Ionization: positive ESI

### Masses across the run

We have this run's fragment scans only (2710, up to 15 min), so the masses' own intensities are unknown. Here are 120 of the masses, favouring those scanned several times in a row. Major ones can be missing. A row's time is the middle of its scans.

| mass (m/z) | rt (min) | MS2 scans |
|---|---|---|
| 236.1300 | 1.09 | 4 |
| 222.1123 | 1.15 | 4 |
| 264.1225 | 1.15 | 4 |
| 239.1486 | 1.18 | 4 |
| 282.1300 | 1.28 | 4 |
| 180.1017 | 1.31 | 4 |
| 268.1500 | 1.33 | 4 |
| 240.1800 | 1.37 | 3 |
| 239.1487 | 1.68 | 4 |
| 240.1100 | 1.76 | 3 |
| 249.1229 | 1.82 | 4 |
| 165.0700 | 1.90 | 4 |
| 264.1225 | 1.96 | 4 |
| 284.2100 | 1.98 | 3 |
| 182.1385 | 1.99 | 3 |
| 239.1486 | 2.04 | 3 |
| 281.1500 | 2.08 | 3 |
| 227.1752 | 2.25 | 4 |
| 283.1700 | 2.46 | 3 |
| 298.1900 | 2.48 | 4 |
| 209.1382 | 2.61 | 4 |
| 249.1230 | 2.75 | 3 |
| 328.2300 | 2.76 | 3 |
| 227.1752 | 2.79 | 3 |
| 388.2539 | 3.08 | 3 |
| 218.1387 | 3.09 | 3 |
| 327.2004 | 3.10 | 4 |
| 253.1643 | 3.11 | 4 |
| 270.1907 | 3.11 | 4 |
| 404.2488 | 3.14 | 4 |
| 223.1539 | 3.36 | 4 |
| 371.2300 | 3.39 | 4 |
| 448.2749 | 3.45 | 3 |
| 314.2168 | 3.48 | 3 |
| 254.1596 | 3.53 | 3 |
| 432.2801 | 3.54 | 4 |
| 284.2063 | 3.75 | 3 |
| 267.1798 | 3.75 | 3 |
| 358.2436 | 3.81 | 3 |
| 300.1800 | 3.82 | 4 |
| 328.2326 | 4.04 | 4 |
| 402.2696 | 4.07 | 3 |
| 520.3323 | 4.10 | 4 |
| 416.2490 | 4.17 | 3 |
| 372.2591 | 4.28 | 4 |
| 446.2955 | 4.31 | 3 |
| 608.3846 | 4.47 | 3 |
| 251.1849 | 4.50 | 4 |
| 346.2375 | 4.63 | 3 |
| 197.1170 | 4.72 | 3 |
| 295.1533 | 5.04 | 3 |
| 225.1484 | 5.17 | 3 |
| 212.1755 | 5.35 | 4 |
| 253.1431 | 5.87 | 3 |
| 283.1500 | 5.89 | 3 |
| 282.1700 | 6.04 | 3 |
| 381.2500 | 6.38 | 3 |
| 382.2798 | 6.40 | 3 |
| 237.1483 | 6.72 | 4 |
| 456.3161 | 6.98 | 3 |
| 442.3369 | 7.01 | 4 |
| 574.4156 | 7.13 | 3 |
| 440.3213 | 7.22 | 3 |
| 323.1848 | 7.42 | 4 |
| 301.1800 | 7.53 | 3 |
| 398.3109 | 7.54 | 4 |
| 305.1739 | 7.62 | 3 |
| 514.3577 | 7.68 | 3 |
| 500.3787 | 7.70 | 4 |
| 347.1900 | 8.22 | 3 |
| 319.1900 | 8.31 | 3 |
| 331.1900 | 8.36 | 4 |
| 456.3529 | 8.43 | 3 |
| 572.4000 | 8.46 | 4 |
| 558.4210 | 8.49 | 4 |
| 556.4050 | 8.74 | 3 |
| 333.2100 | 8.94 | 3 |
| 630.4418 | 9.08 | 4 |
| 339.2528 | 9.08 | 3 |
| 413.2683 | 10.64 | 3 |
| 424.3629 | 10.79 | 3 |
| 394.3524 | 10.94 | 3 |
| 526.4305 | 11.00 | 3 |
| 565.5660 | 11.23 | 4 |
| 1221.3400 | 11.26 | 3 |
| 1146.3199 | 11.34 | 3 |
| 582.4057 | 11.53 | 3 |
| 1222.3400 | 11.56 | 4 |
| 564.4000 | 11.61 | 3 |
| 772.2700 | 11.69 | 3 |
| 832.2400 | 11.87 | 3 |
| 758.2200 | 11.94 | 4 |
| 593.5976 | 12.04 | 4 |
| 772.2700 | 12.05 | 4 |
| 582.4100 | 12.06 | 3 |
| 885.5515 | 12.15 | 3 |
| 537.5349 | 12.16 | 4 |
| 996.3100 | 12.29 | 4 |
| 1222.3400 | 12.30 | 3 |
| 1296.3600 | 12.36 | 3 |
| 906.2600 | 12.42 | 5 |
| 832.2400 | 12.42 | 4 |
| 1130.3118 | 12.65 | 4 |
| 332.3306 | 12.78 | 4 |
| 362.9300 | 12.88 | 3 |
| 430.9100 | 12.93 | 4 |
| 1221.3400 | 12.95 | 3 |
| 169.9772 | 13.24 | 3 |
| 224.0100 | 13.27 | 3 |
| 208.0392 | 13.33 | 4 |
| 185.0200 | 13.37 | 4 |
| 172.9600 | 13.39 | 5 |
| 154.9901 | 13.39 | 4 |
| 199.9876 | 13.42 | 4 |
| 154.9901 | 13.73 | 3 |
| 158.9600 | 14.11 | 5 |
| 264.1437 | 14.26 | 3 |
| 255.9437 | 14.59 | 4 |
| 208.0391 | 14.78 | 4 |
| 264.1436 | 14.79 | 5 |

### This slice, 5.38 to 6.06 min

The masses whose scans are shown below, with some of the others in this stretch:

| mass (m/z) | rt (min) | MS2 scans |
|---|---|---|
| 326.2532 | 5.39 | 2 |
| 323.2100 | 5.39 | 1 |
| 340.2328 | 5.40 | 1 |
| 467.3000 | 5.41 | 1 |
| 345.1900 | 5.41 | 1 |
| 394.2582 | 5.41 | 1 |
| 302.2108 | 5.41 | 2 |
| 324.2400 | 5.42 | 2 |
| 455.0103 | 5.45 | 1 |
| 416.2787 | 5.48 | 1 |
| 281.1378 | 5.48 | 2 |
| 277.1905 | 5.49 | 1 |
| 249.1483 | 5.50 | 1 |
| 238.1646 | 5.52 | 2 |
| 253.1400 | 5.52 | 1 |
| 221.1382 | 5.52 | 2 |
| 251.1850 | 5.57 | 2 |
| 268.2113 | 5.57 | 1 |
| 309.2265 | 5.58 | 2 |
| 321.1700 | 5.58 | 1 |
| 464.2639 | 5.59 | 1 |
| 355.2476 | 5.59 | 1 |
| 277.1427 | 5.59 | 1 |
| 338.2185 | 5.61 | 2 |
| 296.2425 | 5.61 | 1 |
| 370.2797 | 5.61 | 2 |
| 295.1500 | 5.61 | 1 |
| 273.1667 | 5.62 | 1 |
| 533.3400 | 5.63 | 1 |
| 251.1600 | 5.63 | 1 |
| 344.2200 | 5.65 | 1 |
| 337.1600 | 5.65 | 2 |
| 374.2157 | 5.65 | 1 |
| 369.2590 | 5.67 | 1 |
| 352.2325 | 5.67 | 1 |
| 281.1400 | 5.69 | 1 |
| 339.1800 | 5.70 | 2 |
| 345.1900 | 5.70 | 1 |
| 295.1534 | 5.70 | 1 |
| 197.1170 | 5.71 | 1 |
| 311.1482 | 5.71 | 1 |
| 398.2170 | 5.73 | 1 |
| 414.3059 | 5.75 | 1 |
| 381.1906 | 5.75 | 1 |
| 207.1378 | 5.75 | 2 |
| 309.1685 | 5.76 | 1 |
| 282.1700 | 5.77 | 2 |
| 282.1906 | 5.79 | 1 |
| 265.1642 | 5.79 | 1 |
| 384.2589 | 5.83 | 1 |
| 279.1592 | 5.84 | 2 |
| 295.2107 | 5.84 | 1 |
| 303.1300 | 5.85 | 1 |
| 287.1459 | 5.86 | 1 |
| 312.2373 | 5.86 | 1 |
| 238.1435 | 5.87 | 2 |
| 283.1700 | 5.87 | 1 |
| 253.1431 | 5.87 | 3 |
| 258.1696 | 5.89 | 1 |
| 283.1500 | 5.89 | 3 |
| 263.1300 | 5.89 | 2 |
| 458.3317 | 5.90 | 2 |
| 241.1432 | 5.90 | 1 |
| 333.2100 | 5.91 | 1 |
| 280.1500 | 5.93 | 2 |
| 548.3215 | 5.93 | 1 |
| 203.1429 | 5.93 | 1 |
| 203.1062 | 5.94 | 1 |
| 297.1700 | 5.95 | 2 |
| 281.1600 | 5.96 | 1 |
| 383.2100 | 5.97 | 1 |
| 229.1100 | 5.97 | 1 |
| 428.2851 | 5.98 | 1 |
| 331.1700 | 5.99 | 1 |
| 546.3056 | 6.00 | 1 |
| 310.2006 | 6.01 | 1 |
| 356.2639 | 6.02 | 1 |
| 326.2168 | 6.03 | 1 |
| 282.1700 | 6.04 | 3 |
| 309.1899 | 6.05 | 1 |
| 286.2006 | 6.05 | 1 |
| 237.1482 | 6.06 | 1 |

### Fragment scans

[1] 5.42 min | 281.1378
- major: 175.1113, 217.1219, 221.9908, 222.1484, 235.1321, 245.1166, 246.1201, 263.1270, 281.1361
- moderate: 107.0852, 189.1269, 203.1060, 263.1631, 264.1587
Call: Likely formula C15H20O5 ([M+H]+, ion C15H21O5+).
Peak assignments:
  107.0852 C8H11+
  175.1113 C12H15O+
  189.1269 C13H17O+ (C2H4O4 lost)
  203.1060 C13H15O2+ (C2H6O3 lost)
  217.1219 C14H17O2+ (CH2O2 + H2O lost)
  235.1321 C14H19O3+ (CH2O2 lost)
  245.1166 C15H17O3+ (2 H2O lost)
  263.1270 C15H19O4+ (H2O lost)
  281.1361 C15H21O5+ (precursor)

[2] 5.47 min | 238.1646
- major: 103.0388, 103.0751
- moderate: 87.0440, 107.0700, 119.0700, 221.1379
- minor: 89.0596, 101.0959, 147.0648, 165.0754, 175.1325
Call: The ion is C10H24NO5+.
Peak assignments:
  87.0440 C4H7O2+
  89.0596 C4H9O2+
  101.0959 C6H13O+
  103.0388 C4H7O3+
  103.0751 C5H11O2+
  107.0700 C4H11O3+
  119.0700 C5H11O3+
  165.0754 C6H13O5+ (C4H11N lost)
  175.1325 C9H19O3+ (CH5NO2 lost)
  221.1379 C10H21O5+ (NH3 lost)

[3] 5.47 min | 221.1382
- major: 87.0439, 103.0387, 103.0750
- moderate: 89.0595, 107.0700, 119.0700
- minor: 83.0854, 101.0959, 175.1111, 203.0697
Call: Likely formula C10H20O5 ([M+H]+, ion C10H21O5+).
Peak assignments:
  83.0854 C6H11+
  87.0439 C4H7O2+
  89.0595 C4H9O2+
  101.0959 C6H13O+
  103.0387 C4H7O3+
  103.0750 C5H11O2+
  107.0700 C4H11O3+
  119.0700 C5H11O3+
Candidates for C10H20O5 [M+H]+, with the chance of each:
  2-[2-(2-butoxyethoxy)ethoxy]acetic acid, CCCCOCCOCCOCC(=O)O (34%)
  other (66%)

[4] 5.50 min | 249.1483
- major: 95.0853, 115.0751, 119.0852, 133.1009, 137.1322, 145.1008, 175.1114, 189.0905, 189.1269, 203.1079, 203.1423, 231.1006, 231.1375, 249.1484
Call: Likely formula C15H20O3 ([M+H]+, ion C15H21O3+).
Peak assignments:
  95.0853 C7H11+
  115.0751 C6H11O2+
  119.0852 C9H11+
  137.1322 C10H17+
  175.1114 C12H15O+ (C3H6O2 lost)
  189.0905 C12H13O2+ (C3H8O lost)
  189.1269 C13H17O+ (C2H4O2 lost)
  203.1423 C14H19O+ (CH2O2 lost)
  231.1375 C15H19O2+ (H2O lost)
  249.1484 C15H21O3+ (precursor)
Candidates for C15H20O3 [M+H]+, with the chance of each:
  CC1=C2CC3OC3(C)C2CC2C(C1)OC(=O)C2C (7%)
  parthenolide, C=C1C(=O)OC2C1CCC(C)=CCCC1(C)OC21 (7%)
  other (86%)

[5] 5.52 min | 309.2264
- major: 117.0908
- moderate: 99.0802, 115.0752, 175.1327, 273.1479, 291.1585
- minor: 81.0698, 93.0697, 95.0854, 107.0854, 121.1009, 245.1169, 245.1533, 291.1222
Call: Likely formula C15H32O6 ([M+H]+, ion C15H33O6+).
Peak assignments:
  81.0698 C6H9+
  93.0697 C7H9+
  95.0854 C7H11+
  99.0802 C6H11O+
  107.0854 C8H11+
  115.0752 C6H11O2+
  117.0908 C6H13O2+
  175.1327 C9H19O3+

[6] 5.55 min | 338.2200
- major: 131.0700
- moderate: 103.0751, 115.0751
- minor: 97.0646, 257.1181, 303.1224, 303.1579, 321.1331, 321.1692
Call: Fragments with one fitting formula: 131.0700 C6H11O3+, 115.0751 C6H11O2+, 103.0751 C5H11O2+, 97.0646 C6H9O+. No confident formula. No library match.

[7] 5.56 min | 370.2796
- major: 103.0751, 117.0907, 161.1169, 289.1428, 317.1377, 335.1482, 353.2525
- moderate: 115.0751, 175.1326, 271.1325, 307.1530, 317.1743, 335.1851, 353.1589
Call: Likely formula C17H36O7 ([M+NH4]+, ion C17H40NO7+).
Peak assignments:
  103.0751 C5H11O2+
  115.0751 C6H11O2+
  117.0907 C6H13O2+
  161.1169 C8H17O3+
  175.1326 C9H19O3+
  353.2525 C17H37O7+ (NH3 lost)

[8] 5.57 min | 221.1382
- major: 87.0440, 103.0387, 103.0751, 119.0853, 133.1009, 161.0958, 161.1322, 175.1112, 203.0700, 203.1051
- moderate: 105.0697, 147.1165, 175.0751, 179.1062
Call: Likely formula C10H20O5 ([M+H]+, ion C10H21O5+).

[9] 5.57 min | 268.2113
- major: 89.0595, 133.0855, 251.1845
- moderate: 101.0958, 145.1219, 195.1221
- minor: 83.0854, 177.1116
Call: Best structure, with high confidence: Tetraethyleneglycol monobutyl ether, CCCCOCCOCCOCCOCCO (C12H26O5, [M+NH4]+).
Peak assignments:
  83.0854 C6H11+
  89.0595 C4H9O2+ (*CCOCCO)
  101.0958 C6H13O+ (*CCOCCCC)
  145.1219 C8H17O2+ (*CCOCCOCCCC)
  195.1221 C8H19O5+ (*OCCOCCOCCOCCO)
  251.1845 C12H27O5+ (NH3 lost)
Candidates for C12H26O5 [M+NH4]+, with the chance of each:
  Tetraethyleneglycol monobutyl ether, CCCCOCCOCCOCCOCCO (92%)
  other (8%)

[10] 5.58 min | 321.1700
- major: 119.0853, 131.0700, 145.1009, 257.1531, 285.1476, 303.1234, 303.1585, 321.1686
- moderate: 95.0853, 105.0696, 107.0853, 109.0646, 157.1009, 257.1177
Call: Ion formula probably C18H25O5+.
Peak assignments:
  95.0853 C7H11+
  105.0696 C8H9+
  107.0853 C8H11+
  109.0646 C7H9O+
  119.0853 C9H11+
  131.0700 C6H11O3+
  157.1009 C12H13+
  257.1177 C16H17O3+
  257.1531 C17H21O2+ (CH2O2 + H2O lost)
  285.1476 C18H21O3+ (2 H2O lost)
  303.1585 C18H23O4+ (H2O lost)
  321.1686 C18H25O5+ (precursor)

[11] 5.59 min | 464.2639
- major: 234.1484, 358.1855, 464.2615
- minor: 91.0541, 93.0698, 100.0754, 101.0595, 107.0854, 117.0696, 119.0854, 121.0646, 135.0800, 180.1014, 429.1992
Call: The ion is C25H38NO7+.
Peak assignments:
  91.0541 C7H7+
  93.0698 C7H9+
  100.0754 C5H10NO+
  101.0595 C5H9O2+
  107.0854 C8H11+
  117.0696 C9H9+
  119.0854 C9H11+
  121.0646 C8H9O+
  135.0800 C9H11O+
  180.1014 C10H14NO2+
  234.1484 C14H20NO2+
  358.1855 C17H28NO7+
  464.2615 C25H38NO7+ (precursor)

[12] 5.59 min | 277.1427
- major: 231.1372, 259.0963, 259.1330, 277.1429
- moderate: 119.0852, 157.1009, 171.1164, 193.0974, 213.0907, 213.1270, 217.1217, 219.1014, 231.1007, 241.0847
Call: The ion is C16H21O4+.
Peak assignments:
  119.0852 C9H11+
  157.1009 C12H13+
  171.1164 C13H15+
  213.0907 C14H13O2+
  213.1270 C15H17O+ (CH2O2 + H2O lost)
  217.1217 C14H17O2+ (C2H4O2 lost)
  219.1014 C13H15O3+ (C3H6O lost)
  231.1007 C14H15O3+ (C2H6O lost)
  231.1372 C15H19O2+ (CH2O2 lost)
  259.1330 C16H19O3+ (H2O lost)
  277.1429 C16H21O4+ (precursor)

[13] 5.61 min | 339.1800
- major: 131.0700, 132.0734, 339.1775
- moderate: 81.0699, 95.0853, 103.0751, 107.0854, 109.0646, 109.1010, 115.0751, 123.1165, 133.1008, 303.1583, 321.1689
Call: Likely formula C18H26O6 ([M+H]+, ion C18H27O6+).
Peak assignments:
  81.0699 C6H9+
  95.0853 C7H11+
  103.0751 C5H11O2+
  107.0854 C8H11+
  109.0646 C7H9O+
  109.1010 C8H13+
  115.0751 C6H11O2+
  123.1165 C9H15+
  131.0700 C6H11O3+
  303.1583 C18H23O4+ (2 H2O lost)
  321.1689 C18H25O5+ (H2O lost)
  339.1775 C18H27O6+ (precursor)

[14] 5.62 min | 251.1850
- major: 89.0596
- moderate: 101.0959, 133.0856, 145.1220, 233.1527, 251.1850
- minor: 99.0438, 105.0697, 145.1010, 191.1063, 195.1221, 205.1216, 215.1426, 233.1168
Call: Appears at about the same time as scan 9, and together they fit one molecule, C12H26O5, as [M+NH4]+ there and [M+H]+ here. So this ion is probably C12H27O5+.
Peak assignments:
  89.0596 C4H9O2+
  99.0438 C5H7O2+
  101.0959 C6H13O+
  105.0697 C8H9+
  145.1220 C8H17O2+
  195.1221 C8H19O5+ (C4H8 lost)
  251.1850 C12H27O5+ (precursor)

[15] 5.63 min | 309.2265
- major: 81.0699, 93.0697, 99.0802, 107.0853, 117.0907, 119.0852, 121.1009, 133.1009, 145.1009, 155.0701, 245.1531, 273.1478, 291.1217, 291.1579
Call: Likely formula C15H32O6 ([M+H]+, ion C15H33O6+). This scan alone may not settle the call.
Peak assignments:
  81.0699 C6H9+
  93.0697 C7H9+
  99.0802 C6H11O+
  107.0853 C8H11+
  117.0907 C6H13O2+
  119.0852 C9H11+
  155.0701 C8H11O3+

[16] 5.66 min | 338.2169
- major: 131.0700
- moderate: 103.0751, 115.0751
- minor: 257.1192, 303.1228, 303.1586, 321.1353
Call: Likely formula C15H28O7 ([M+NH4]+, ion C15H32NO7+).
Peak assignments:
  103.0751 C5H11O2+
  115.0751 C6H11O2+
  131.0700 C6H11O3+

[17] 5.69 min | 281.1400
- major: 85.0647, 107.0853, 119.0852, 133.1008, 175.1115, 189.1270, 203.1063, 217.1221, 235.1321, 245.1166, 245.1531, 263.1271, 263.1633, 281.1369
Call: Fragments with one fitting formula: 119.0852 C9H11+, 107.0853 C8H11+, 85.0647 C5H9O+. No confident formula. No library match.

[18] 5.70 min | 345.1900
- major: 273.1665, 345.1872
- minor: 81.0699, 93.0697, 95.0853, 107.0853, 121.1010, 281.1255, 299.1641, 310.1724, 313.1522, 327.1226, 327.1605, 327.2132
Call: Fragments with one fitting formula: 107.0853 C8H11+, 95.0853 C7H11+, 93.0697 C7H9+, 81.0699 C6H9+. No confident formula. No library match.

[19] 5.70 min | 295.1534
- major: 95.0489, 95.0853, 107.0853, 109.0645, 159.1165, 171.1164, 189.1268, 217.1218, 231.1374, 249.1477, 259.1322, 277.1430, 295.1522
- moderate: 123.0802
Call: Likely formula C16H22O5 ([M+H]+, ion C16H23O5+).
Peak assignments:
  95.0489 C6H7O+
  95.0853 C7H11+
  107.0853 C8H11+
  109.0645 C7H9O+
  123.0802 C8H11O+
  171.1164 C13H15+
  189.1268 C13H17O+
  217.1218 C14H17O2+ (C2H6O3 lost)
  231.1374 C15H19O2+ (CH2O2 + H2O lost)
  249.1477 C15H21O3+ (CH2O2 lost)
  259.1322 C16H19O3+ (2 H2O lost)
  277.1430 C16H21O4+ (H2O lost)
  295.1522 C16H23O5+ (precursor)
Candidates for C16H22O5 [M+H]+, with the chance of each:
  CC1=C(C=O)OC2OC3(C)CCC4C(C)CCC1C24OO3 (12%)
  CC=C1C(=O)OC2OC3(C)CCC4C(C)CCC1C24OO3 (3%)
  other (85%)

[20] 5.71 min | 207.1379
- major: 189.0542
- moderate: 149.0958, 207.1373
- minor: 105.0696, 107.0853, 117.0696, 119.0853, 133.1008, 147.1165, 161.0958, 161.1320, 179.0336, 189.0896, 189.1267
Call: The ion is C13H19O2+. Some main peaks are unassigned, so the spectrum may be mixed.

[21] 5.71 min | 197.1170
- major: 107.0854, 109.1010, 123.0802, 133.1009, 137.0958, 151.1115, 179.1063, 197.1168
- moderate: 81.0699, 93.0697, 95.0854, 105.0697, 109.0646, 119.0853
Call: The ion is C11H17O3+.
Peak assignments:
  81.0699 C6H9+
  93.0697 C7H9+
  95.0854 C7H11+
  105.0697 C8H9+ (C3H8O3 lost)
  107.0854 C8H11+ (C3H6O3 lost)
  109.0646 C7H9O+ (C4H8O2 lost)
  109.1010 C8H13+ (C3H4O3 lost)
  119.0853 C9H11+ (C2H6O3 lost)
  123.0802 C8H11O+ (C3H6O2 lost)
  137.0958 C9H13O+ (C2H4O2 lost)
  151.1115 C10H15O+ (CH2O2 lost)
  179.1063 C11H15O2+ (H2O lost)
  197.1168 C11H17O3+ (precursor)

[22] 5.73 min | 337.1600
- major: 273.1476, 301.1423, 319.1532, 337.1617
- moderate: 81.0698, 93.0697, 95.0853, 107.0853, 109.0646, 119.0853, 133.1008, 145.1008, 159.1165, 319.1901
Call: Likely calcium adduct ion: CaC13H31NO4S+. This scan alone may not settle the call.

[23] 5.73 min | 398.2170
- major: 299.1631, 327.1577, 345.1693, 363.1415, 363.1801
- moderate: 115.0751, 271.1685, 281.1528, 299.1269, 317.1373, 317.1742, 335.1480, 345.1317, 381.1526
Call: Likely formula C20H28O7 ([M+NH4]+, ion C20H32NO7+).
Peak assignments:
  115.0751 C6H11O2+
  271.1685 C18H23O2+
  281.1528 C19H21O2+
  299.1269 C18H19O4+
  299.1631 C19H23O3+
  317.1373 C18H21O5+
  317.1742 C19H25O4+
  327.1577 C20H23O4+
  335.1480 C18H23O6+
  345.1693 C20H25O5+ (2 H2O + NH3 lost)
  363.1801 C20H27O6+ (H2O + NH3 lost)

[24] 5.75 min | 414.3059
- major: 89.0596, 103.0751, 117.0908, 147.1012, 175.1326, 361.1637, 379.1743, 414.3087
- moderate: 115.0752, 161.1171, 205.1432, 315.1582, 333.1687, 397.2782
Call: Likely formula C19H40O8 ([M+NH4]+, ion C19H44NO8+).
Peak assignments:
  89.0596 C4H9O2+
  103.0751 C5H11O2+
  115.0752 C6H11O2+
  117.0908 C6H13O2+
  147.1012 C7H15O3+
  161.1171 C8H17O3+
  175.1326 C9H19O3+
  205.1432 C10H21O4+
  397.2782 C19H41O8+ (NH3 lost)
  414.3087 C19H44NO8+ (precursor)
Candidates for C19H40O8 [M+NH4]+, with the chance of each:
  OCCCOCCCOCCCOCCCOCCCOCCOCCO (in silico) (10%)
  other (90%)

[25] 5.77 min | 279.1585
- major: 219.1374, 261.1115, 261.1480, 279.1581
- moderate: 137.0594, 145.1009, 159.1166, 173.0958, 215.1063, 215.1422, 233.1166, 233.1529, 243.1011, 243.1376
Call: The ion is C16H23O4+.
Peak assignments:
  137.0594 C8H9O2+
  173.0958 C12H13O+
  215.1063 C14H15O2+
  215.1422 C15H19O+ (CH2O2 + H2O lost)
  219.1374 C14H19O2+ (C2H4O2 lost)
  233.1166 C14H17O3+ (C2H6O lost)
  233.1529 C15H21O2+ (CH2O2 lost)
  243.1376 C16H19O2+ (2 H2O lost)
  261.1480 C16H21O3+ (H2O lost)
  279.1581 C16H23O4+ (precursor)

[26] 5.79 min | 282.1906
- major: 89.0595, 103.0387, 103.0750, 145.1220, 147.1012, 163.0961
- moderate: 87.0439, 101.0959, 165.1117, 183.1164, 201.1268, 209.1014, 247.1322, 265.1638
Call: [M+NH4]+ of C12H24O6; best candidate, uncertain: 2-[2-[2-(2-butoxyethoxy)ethoxy]ethoxy]acetic acid, CCCCOCCOCCOCCOCC(=O)O.
Peak assignments:
  87.0439 C4H7O2+
  89.0595 C4H9O2+
  101.0959 C6H13O+
  103.0387 C4H7O3+
  103.0750 C5H11O2+
  145.1220 C8H17O2+
  147.1012 C7H15O3+
  163.0961 C7H15O4+
  165.1117 C7H17O4+
  209.1014 C8H17O6+ (C4H11N lost)
  265.1638 C12H25O6+ (NH3 lost)
Candidates for C12H24O6 [M+NH4]+, with the chance of each:
  2-[2-[2-(2-butoxyethoxy)ethoxy]ethoxy]acetic acid, CCCCOCCOCCOCCOCC(=O)O (50%)
  other (50%)

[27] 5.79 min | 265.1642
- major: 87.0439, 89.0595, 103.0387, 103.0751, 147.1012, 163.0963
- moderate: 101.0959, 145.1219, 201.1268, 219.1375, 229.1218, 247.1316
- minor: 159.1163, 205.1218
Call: Comes out with scan 26, and together they fit one molecule, C12H24O6, as [M+NH4]+ there and [M+H]+ here. That would make the ion C12H25O6+.
Peak assignments:
  87.0439 C4H7O2+
  89.0595 C4H9O2+
  101.0959 C6H13O+
  103.0387 C4H7O3+
  103.0751 C5H11O2+
  145.1219 C8H17O2+
  147.1012 C7H15O3+
  163.0963 C7H15O4+
Candidates for C12H24O6 [M+H]+, with the chance of each:
  2-[2-[2-(2-butoxyethoxy)ethoxy]ethoxy]acetic acid, CCCCOCCOCCOCCOCC(=O)O (18%)
  other (82%)

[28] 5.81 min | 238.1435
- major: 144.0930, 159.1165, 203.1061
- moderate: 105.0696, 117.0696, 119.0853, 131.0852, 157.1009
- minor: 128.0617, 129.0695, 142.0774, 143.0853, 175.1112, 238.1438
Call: Likely formula C13H16O3 ([M+NH4]+, ion C13H20NO3+).
Peak assignments:
  105.0696 C8H9+
  117.0696 C9H9+
  119.0853 C9H11+
  129.0695 C10H9+
  131.0852 C10H11+
  143.0853 C11H11+
  144.0930 C11H12+•
  157.1009 C12H13+
  175.1112 C12H15O+ (CH5NO2 lost)
  203.1061 C13H15O2+ (H2O + NH3 lost)
  238.1438 C13H20NO3+ (precursor)

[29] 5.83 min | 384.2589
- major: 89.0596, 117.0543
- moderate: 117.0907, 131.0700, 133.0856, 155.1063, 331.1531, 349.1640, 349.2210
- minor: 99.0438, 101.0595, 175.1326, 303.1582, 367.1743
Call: Likely formula C17H34O8 ([M+NH4]+, ion C17H38NO8+).
Peak assignments:
  89.0596 C4H9O2+
  99.0438 C5H7O2+
  101.0595 C5H9O2+
  117.0543 C5H9O3+
  117.0907 C6H13O2+
  131.0700 C6H11O3+
  155.1063 C9H15O2+
  175.1326 C9H19O3+
  349.2210 C17H33O7+ (H2O + NH3 lost)

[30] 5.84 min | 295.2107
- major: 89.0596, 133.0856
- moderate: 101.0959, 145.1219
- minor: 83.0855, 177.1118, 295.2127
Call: The ion is C14H31O6+.
Peak assignments:
  83.0855 C6H11+
  89.0596 C4H9O2+
  101.0959 C6H13O+
  145.1219 C8H17O2+
  177.1118 C8H17O4+
  295.2127 C14H31O6+ (precursor)

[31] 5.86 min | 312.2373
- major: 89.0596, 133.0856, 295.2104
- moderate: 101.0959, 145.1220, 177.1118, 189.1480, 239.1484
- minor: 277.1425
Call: [M+NH4]+ of C14H30O6; best candidate, uncertain: 2-[2-[2-[2-(2-butoxyethoxy)ethoxy]ethoxy]ethoxy]ethanol, CCCCOCCOCCOCCOCCOCCO. Class: Organooxygen compounds.
Peak assignments:
  89.0596 C4H9O2+
  101.0959 C6H13O+
  145.1220 C8H17O2+
  239.1484 C10H23O6+ (C4H11N lost)
  295.2104 C14H31O6+ (NH3 lost)
Candidates for C14H30O6 [M+NH4]+, with the chance of each:
  2-[2-[2-[2-(2-butoxyethoxy)ethoxy]ethoxy]ethoxy]ethanol, CCCCOCCOCCOCCOCCOCCO (63%)
  other (37%)

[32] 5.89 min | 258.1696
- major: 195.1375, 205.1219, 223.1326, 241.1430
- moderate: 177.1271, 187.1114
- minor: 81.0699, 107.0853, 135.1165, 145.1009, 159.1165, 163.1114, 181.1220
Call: Likely formula C13H20O4 ([M+NH4]+, ion C13H24NO4+).
Peak assignments:
  81.0699 C6H9+
  107.0853 C8H11+
  135.1165 C10H15+
  163.1114 C11H15O+
  177.1271 C12H17O+
  181.1220 C11H17O2+ (C2H7NO2 lost)
  187.1114 C13H15O+
  195.1375 C12H19O2+ (CH5NO2 lost)
  205.1219 C13H17O2+ (2 H2O + NH3 lost)
  223.1326 C13H19O3+ (H2O + NH3 lost)
  241.1430 C13H21O4+ (NH3 lost)

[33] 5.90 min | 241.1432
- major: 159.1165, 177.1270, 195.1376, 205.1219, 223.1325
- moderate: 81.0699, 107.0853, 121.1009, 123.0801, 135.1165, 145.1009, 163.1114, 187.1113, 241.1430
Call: Appears at about the same time as scan 32, and the two masses fit one molecule, C13H20O4, as [M+NH4]+ there and [M+H]+ here. So this ion is probably C13H21O4+.
Peak assignments:
  81.0699 C6H9+
  107.0853 C8H11+
  123.0801 C8H11O+
  135.1165 C10H15+
  163.1114 C11H15O+ (C2H6O3 lost)
  177.1270 C12H17O+ (CH2O2 + H2O lost)
  187.1113 C13H15O+ (3 H2O lost)
  195.1376 C12H19O2+ (CH2O2 lost)
  205.1219 C13H17O2+ (2 H2O lost)
  223.1325 C13H19O3+ (H2O lost)
  241.1430 C13H21O4+ (precursor)

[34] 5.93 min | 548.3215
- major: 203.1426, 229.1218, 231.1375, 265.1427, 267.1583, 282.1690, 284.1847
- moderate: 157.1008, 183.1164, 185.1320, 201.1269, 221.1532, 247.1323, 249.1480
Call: The ion is C30H46NO8+.
Peak assignments:
  157.1008 C12H13+
  183.1164 C14H15+
  185.1320 C14H17+
  201.1269 C14H17O+
  203.1426 C14H19O+
  221.1532 C14H21O2+
  229.1218 C15H17O2+
  231.1375 C15H19O2+
  247.1323 C15H19O3+
  249.1480 C15H21O3+
  265.1427 C15H21O4+
  267.1583 C15H23O4+
  282.1690 C15H24NO4+
  284.1847 C15H26NO4+

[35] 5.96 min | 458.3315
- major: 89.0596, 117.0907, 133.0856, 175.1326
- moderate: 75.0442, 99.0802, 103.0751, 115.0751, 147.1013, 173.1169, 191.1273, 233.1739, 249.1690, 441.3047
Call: Likely formula C21H44O9 ([M+NH4]+, ion C21H48NO9+).
Peak assignments:
  75.0442 C3H7O2+
  89.0596 C4H9O2+
  99.0802 C6H11O+
  103.0751 C5H11O2+
  115.0751 C6H11O2+
  117.0907 C6H13O2+
  147.1013 C7H15O3+
  173.1169 C9H17O3+
  175.1326 C9H19O3+
  191.1273 C9H19O4+
  233.1739 C12H25O4+
  249.1690 C12H25O5+
  441.3047 C21H45O9+ (NH3 lost)
Candidates for C21H44O9 [M+NH4]+, with the chance of each:
  CC(CO)OCC(C)OCC(C)OCC(C)OCC(C)OCCOCCOCCO (in silico) (4%)
  CC(CO)OCC(C)OCC(C)OCC(C)OCC(C)OCC(C)OCC(O)CO (3%)
  OCCCOCCCOCCCOCCCOCCCOCCCOCC(O)CO (in silico) (3%)
  other (90%)

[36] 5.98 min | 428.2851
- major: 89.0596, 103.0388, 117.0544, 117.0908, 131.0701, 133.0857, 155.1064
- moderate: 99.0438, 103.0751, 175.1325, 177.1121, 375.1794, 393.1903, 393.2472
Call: Likely formula C19H38O9 ([M+NH4]+, ion C19H42NO9+).
Peak assignments:
  89.0596 C4H9O2+
  99.0438 C5H7O2+
  103.0388 C4H7O3+
  103.0751 C5H11O2+
  117.0544 C5H9O3+
  117.0908 C6H13O2+
  131.0701 C6H11O3+
  155.1064 C9H15O2+
  175.1325 C9H19O3+
  177.1121 C8H17O4+
  393.2472 C19H37O8+ (H2O + NH3 lost)

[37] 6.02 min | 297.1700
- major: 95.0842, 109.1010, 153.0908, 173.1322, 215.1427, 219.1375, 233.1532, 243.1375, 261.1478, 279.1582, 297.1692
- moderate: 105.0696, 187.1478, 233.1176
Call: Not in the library, but it fragments like Verrucarol (CC1=CC2OC3CC(O)C(C)(C2(CO)CC1)C31CO1) offset by +30.0106 = +CH2O. (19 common, 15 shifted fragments) That gives C16H24O5 ([M+H]+). The scaffold is a hypothesis.
Peak assignments:
  105.0696 C8H9+
  109.1010 C8H13+
  153.0908 C9H13O2+
  173.1322 C13H17+
  215.1427 C15H19O+
  219.1375 C14H19O2+ (C2H6O3 lost)
  233.1532 C15H21O2+ (CH2O2 + H2O lost)
  243.1375 C16H19O2+ (3 H2O lost)
  261.1478 C16H21O3+ (2 H2O lost)
  279.1582 C16H23O4+ (H2O lost)
  297.1692 C16H25O5+ (precursor)

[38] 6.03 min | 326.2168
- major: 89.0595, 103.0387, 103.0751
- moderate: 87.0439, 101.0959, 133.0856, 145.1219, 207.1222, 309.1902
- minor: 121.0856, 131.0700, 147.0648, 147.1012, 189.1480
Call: Likely formula C14H28O7 ([M+NH4]+, ion C14H32NO7+).
Peak assignments:
  87.0439 C4H7O2+
  89.0595 C4H9O2+
  101.0959 C6H13O+
  103.0387 C4H7O3+
  103.0751 C5H11O2+
  131.0700 C6H11O3+
  145.1219 C8H17O2+
  147.0648 C6H11O4+
  147.1012 C7H15O3+
  189.1480 C10H21O3+
  207.1222 C9H19O5+
  309.1902 C14H29O7+ (NH3 lost)
Candidates for C14H28O7 [M+NH4]+, with the chance of each:
  2-[2-[2-[2-(2-butoxyethoxy)ethoxy]ethoxy]ethoxy]acetic acid, CCCCOCCOCCOCCOCCOCC(=O)O (46%)
  other (54%)

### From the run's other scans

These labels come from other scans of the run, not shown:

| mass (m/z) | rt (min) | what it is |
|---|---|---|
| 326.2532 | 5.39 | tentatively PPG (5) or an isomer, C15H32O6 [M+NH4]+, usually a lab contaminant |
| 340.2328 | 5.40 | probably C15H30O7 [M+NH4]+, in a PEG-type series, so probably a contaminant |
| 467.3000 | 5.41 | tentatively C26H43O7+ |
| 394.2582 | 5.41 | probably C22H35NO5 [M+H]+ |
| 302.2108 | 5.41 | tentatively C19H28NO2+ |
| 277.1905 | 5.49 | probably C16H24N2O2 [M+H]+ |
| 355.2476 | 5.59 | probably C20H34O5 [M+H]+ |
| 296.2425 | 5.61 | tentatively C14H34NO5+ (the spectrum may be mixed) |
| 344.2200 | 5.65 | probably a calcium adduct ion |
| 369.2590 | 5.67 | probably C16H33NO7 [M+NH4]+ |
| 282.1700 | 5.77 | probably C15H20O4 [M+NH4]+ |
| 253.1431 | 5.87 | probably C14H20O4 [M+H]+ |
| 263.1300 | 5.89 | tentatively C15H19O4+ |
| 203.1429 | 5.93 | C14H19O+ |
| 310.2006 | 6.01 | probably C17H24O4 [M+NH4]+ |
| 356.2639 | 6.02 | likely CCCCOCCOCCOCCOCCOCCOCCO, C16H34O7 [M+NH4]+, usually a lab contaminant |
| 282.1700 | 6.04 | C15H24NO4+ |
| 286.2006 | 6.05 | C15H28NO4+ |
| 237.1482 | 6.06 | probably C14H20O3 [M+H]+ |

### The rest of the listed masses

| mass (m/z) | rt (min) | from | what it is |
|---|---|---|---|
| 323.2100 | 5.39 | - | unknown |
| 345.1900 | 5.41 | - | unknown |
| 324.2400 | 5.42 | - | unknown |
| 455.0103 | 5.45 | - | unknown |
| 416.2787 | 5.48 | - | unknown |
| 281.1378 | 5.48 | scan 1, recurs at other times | probably C15H20O5 [M+H]+ (perhaps background, or a peak's tail) |
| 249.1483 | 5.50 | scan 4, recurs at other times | probably C15H20O3 [M+H]+ (perhaps background, or a peak's tail) |
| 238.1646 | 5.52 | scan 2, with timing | probably [M+NH4]+ of the molecule that gives 221.1382 (C10H20O5) |
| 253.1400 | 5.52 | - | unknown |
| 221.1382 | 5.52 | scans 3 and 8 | probably C10H20O5 [M+H]+ |
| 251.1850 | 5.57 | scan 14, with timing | probably [M+H]+ of the molecule that gives 268.2113 (Tetraethyleneglycol monobutyl ether), usually a lab contaminant |
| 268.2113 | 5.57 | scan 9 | Tetraethyleneglycol monobutyl ether, C12H26O5 [M+NH4]+, usually a lab contaminant |
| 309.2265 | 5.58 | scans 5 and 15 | probably C15H32O6 [M+H]+ |
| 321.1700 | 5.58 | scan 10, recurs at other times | tentatively C18H25O5+ (perhaps background, or a peak's tail) |
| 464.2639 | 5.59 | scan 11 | C25H38NO7+ |
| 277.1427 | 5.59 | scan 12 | C16H21O4+ |
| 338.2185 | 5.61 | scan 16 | probably C15H28O7 [M+NH4]+ |
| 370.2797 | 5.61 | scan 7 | probably C17H36O7 [M+NH4]+, in a PEG-type series, so probably a contaminant |
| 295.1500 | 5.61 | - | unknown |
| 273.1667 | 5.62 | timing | probably [M+Na]+ of the molecule that gives 268.2113 (Tetraethyleneglycol monobutyl ether), usually a lab contaminant |
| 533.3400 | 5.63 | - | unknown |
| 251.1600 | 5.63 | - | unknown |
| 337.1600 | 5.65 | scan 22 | probably a calcium adduct ion |
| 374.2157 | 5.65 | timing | probably [M+Na]+ of the molecule that gives 369.2590 (C16H33NO7) |
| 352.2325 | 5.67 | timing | probably [M+H]+ of the molecule that gives 369.2590 (C16H33NO7) |
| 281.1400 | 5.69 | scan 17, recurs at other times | unknown (perhaps background, or a peak's tail) |
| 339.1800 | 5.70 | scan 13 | probably C18H26O6 [M+H]+ |
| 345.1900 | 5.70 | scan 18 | unknown |
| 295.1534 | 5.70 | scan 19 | probably C16H22O5 [M+H]+ |
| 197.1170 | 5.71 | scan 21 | C11H17O3+ |
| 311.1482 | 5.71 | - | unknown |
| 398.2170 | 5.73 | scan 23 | probably C20H28O7 [M+NH4]+ |
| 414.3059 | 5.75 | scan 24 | probably C19H40O8 [M+NH4]+, in a PEG-type series, so probably a contaminant |
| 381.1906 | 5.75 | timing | probably [M+H]+ of the molecule that gives 398.2170 (C20H28O7) |
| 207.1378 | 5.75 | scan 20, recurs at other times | probably C13H19O2+ (the spectrum may be mixed) (perhaps background, or a peak's tail) |
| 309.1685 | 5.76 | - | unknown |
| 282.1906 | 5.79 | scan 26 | tentatively 2-[2-[2-(2-butoxyethoxy)ethoxy]ethoxy]acetic acid, C12H24O6 [M+NH4]+, usually a lab contaminant |
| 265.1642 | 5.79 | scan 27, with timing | probably [M+H]+ of the molecule that gives 282.1906 (C12H24O6), usually a lab contaminant |
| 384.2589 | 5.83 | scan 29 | probably C17H34O8 [M+NH4]+, in a PEG-type series, so probably a contaminant |
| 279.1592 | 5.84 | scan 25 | C16H23O4+ |
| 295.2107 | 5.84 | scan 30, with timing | probably [M+H]+ of the molecule that gives 312.2373 (C14H30O6), usually a lab contaminant |
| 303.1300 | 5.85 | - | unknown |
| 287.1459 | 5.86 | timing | probably [M+Na]+ of the molecule that gives 282.1906 (C12H24O6), usually a lab contaminant |
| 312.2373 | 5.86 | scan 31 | tentatively 2-[2-[2-[2-(2-butoxyethoxy)ethoxy]ethoxy]ethoxy]ethanol, C14H30O6 [M+NH4]+, usually a lab contaminant |
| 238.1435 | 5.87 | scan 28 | probably C13H16O3 [M+NH4]+ |
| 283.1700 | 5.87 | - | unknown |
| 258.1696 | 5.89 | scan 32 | probably C13H20O4 [M+NH4]+ |
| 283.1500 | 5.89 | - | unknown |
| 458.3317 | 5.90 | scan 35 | probably C21H44O9 [M+NH4]+, in a PEG-type series, so probably a contaminant |
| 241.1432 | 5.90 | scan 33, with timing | probably [M+H]+ of the molecule that gives 258.1696 (C13H20O4) |
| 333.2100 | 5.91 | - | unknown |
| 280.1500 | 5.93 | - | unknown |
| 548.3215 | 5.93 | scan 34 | C30H46NO8+ |
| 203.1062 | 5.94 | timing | probably [M+H-H2O]+ of the molecule that gives 238.1435 (C13H16O3) |
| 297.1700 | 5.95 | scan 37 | probably C16H24O5 [M+H]+ |
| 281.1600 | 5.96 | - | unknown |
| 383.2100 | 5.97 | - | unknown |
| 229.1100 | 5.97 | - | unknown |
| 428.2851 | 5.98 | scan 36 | probably C19H38O9 [M+NH4]+, in a PEG-type series, so probably a contaminant |
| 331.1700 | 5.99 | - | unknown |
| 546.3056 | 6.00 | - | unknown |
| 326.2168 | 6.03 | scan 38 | probably C14H28O7 [M+NH4]+ |
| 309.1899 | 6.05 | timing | probably [M+H]+ of the molecule that gives 326.2168 (C14H28O7) |

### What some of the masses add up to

- At 5.52 min, 2 masses probably come from one molecule, C10H20O5: 221.1382 [M+H]+ and 238.1646 [M+NH4]+.
- At 5.57 min, 3 masses probably come from one molecule, Tetraethyleneglycol monobutyl ether (C12H26O5), usually a lab contaminant: 268.2113 [M+NH4]+, 251.1850 [M+H]+ and 273.1667 [M+Na]+.
- At 5.67 min, 3 masses probably come from one molecule, C16H33NO7: 369.2590 [M+NH4]+, 352.2325 [M+H]+ and 374.2157 [M+Na]+.
- At 5.73 min, 2 masses probably come from one molecule, C20H28O7: 398.2170 [M+NH4]+ and 381.1906 [M+H]+.
- At 5.79 min, 3 masses probably come from one molecule, tentatively 2-[2-[2-(2-butoxyethoxy)ethoxy]ethoxy]acetic acid (C12H24O6), usually a lab contaminant: 282.1906 [M+NH4]+, 265.1642 [M+H]+ and 287.1459 [M+Na]+.
- At 5.86 min, 2 masses probably come from one molecule, tentatively 2-[2-[2-[2-(2-butoxyethoxy)ethoxy]ethoxy]ethoxy]ethanol (C14H30O6), usually a lab contaminant: 312.2373 [M+NH4]+ and 295.2107 [M+H]+.
- At 5.87 min, 2 masses probably come from one molecule, C13H16O3: 238.1435 [M+NH4]+ and 203.1062 [M+H-H2O]+.
- At 5.89 min, 2 masses probably come from one molecule, C13H20O4: 258.1696 [M+NH4]+ and 241.1432 [M+H]+.
- At 6.03 min, 2 masses probably come from one molecule, C14H28O7: 326.2168 [M+NH4]+ and 309.1899 [M+H]+.